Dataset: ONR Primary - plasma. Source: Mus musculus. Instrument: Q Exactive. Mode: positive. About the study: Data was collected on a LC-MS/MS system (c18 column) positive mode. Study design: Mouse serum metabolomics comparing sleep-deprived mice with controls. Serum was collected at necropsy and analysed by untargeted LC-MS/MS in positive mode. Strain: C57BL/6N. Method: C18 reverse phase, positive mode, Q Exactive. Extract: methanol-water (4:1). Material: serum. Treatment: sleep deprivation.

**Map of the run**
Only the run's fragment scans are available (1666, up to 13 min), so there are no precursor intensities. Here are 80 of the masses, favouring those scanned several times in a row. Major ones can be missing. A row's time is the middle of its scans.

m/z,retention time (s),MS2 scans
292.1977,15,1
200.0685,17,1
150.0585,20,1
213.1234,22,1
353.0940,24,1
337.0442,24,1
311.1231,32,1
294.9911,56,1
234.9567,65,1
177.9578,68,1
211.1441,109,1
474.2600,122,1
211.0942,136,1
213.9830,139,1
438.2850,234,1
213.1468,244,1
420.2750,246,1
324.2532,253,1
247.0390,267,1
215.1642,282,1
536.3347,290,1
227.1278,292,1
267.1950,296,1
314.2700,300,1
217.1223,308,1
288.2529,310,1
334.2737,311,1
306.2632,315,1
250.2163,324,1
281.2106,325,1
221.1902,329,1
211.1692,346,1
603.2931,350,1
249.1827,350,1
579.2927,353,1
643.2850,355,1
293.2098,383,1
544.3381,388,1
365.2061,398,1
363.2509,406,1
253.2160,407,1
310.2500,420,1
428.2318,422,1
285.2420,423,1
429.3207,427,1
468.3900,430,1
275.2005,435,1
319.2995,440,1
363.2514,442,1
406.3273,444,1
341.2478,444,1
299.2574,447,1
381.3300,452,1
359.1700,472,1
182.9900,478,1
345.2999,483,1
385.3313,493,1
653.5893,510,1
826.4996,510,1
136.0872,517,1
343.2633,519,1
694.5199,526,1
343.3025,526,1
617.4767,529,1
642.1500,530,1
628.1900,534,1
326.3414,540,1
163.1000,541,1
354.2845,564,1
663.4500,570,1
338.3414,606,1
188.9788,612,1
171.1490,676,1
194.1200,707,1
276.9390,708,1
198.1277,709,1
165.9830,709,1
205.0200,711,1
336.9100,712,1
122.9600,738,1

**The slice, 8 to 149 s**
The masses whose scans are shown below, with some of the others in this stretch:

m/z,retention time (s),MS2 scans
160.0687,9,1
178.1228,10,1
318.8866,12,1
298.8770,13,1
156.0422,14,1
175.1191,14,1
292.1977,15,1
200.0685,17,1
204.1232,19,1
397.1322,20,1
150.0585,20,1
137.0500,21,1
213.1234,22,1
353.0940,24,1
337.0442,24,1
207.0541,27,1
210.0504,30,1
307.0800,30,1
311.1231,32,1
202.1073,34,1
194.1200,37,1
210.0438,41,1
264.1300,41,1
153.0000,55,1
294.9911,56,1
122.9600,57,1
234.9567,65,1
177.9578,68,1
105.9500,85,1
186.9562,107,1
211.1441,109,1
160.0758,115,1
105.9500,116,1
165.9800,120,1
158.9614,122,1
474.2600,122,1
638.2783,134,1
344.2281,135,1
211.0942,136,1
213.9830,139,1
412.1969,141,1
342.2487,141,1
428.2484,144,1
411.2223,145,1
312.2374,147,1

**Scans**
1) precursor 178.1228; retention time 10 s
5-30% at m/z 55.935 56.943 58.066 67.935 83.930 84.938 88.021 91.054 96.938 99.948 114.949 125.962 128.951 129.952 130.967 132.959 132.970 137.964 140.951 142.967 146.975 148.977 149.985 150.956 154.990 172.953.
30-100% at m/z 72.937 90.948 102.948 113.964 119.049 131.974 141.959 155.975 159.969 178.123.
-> Neutral losses: C3H9N to 119.049. Ion formula probably C11H16NO+. Some main peaks are unassigned, so the spectrum may be mixed.

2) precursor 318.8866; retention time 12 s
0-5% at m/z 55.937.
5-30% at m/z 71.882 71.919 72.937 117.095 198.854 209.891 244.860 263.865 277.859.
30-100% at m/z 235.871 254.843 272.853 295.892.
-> Reads as inorganic or metal-containing ion. Estimated probability 0.80.

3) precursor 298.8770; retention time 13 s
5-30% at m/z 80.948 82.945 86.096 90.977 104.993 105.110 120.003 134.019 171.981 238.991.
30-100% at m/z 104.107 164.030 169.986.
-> Low-mass fragments fit 86.096 C5H12N+. Often a marker: 86.096 (leucine or isoleucine immonium); isomers are possible. No confident formula. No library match.

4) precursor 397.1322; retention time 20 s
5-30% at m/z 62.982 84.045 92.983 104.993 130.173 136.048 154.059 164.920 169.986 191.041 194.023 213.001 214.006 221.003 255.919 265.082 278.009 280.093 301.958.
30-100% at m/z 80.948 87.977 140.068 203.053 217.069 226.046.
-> Neutral losses: C6H12O6 to 217.069. Low-mass fragments fit 84.045 C4H6NO+. No confident formula. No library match.

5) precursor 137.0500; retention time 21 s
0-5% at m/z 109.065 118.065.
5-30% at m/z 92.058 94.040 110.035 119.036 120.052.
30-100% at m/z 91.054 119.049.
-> No confident formula. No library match.

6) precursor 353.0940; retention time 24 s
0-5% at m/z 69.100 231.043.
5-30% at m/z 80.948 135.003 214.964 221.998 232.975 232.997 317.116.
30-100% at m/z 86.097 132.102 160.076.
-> Low-mass fragments fit 132.102 C6H14NO2+, 86.097 C5H12N+. Often a marker: 86.097 (leucine or isoleucine immonium); isomers are possible. No confident formula. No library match.

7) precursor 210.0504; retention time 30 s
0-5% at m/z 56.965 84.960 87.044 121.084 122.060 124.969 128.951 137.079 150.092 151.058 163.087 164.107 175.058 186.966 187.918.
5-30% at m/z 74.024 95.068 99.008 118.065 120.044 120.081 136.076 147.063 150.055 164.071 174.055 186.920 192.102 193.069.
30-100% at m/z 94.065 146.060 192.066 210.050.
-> Low-mass fragments fit 99.008 C4H3O3+, 74.024 C2H4NO2+. No confident formula. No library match.

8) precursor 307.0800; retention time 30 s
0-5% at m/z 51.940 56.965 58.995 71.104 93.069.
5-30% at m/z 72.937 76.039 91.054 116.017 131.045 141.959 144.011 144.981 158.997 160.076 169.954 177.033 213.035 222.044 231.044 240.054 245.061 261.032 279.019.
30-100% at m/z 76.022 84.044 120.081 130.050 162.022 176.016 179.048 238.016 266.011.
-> Low-mass fragments fit 130.050 C5H8NO3+, 120.081 C8H10N+, 91.054 C7H7+, 84.044 C4H6NO+, 76.039 C2H6NO2+. Often a marker: 120.081 (phenylalanine immonium), 84.044 (glutamate or glutamine fragment); isomers are possible. No confident formula. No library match.

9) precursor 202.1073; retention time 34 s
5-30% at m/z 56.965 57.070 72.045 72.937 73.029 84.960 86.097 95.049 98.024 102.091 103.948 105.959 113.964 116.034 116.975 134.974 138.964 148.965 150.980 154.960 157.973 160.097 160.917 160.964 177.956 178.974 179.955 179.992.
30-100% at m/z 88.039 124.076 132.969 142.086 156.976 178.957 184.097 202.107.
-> Neutral losses: H2O to 184.097, C2H2O to 160.097, C2H4O2 to 142.086. Composition C9H16NO4+; not identified further.

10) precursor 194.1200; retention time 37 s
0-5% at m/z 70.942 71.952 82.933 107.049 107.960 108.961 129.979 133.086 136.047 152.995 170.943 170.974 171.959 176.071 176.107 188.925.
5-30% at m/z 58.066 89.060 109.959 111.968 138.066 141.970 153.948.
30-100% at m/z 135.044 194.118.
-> Low-mass fragments fit 89.060 C4H9O2+, 58.066 C3H8N+. Often a marker: 89.060 (polyethylene glycol unit); isomers are possible. No confident formula. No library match.

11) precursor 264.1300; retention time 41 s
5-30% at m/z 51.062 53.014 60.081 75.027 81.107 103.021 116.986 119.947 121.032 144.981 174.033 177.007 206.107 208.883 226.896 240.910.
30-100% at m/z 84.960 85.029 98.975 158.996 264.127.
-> Low-mass fragments fit 60.081 C3H10N+, 53.014 C2HN2+. No confident formula. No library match.

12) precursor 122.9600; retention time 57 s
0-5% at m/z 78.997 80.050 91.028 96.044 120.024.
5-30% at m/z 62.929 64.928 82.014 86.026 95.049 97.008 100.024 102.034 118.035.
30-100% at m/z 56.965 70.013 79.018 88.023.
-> No confident formula. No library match.

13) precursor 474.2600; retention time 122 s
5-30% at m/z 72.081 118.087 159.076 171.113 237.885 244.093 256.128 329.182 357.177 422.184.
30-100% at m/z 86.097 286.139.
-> Low-mass fragments fit 171.113 C8H15N2O2+, 159.076 C6H11N2O3+, 118.087 C5H12NO2+, 86.097 C5H12N+, 72.081 C4H10N+. Often a marker: 86.097 (leucine or isoleucine immonium); isomers are possible. Tentative formulas, best first: C25H36N3O6+, score 0.46. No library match.

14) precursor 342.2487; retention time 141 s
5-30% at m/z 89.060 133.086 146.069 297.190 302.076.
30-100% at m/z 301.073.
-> Ion formula probably C15H36NO7+. Some main peaks are unassigned, so the spectrum may be mixed.

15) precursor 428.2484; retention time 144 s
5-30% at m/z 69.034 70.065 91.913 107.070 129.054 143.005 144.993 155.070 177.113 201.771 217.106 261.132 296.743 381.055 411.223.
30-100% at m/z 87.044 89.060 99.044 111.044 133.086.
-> Neutral losses: NH3 to 411.223. C18H38NO10+; most likely C18H34O10 as [M+NH4]+. No structure assigned. Estimated probability 0.85.
Ranked candidates for C18H34O10 [M+NH4]+:
- OCCOCCOCCOC1COC2C(OCCOCCOCCO)COC12 (in silico) (0.15)
- something else (0.85)

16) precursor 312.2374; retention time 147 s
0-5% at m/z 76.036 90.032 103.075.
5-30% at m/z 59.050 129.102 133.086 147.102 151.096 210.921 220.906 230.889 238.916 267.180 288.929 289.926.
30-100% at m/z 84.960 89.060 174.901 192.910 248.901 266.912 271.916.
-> Neutral losses: C2H7N to 267.180. Ion formula probably C14H34NO6+. This spectrum alone may not be enough to confirm it. Some main peaks are unassigned, so the spectrum may be mixed.

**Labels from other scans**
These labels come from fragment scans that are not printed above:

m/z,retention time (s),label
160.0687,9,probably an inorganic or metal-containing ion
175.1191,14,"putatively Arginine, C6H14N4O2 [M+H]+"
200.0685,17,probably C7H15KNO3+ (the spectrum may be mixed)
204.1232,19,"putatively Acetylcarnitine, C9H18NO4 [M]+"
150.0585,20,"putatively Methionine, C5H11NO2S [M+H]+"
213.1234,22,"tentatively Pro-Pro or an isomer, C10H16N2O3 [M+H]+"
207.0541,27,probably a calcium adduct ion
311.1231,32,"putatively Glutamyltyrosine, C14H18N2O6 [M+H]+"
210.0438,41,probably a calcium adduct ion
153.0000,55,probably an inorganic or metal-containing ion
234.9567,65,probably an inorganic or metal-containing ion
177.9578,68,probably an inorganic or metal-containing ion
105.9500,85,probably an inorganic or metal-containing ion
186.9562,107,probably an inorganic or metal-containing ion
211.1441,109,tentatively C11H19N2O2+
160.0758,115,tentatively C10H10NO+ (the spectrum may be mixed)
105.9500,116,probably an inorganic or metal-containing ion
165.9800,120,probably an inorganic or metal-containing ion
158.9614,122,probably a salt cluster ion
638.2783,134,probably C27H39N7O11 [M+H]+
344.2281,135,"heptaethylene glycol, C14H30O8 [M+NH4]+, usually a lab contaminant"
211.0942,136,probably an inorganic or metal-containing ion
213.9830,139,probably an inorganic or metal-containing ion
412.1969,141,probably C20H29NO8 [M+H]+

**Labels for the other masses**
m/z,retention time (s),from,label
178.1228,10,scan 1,tentatively C11H16NO+ (the spectrum may be mixed)
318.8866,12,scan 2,probably an inorganic or metal-containing ion
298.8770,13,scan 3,unlabelled
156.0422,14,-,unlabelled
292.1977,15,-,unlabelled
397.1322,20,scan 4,unlabelled
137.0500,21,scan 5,unlabelled
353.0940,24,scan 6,unlabelled
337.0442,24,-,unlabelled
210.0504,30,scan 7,unlabelled
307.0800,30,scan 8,unlabelled
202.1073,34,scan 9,probably C9H16NO4+
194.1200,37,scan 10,unlabelled
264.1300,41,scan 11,unlabelled
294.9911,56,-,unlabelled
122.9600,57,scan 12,unlabelled
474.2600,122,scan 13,unlabelled
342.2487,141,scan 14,tentatively C15H36NO7+ (the spectrum may be mixed)
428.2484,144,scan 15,probably C18H34O10 [M+NH4]+
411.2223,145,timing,probably [M+H]+ of the molecule that gives 428.2484 (C18H34O10)
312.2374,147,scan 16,tentatively C14H34NO6+ (the spectrum may be mixed)

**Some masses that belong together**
- At 144 s, 2 masses probably come from one molecule, C18H34O10: 428.2484 [M+NH4]+ and 411.2223 [M+H]+.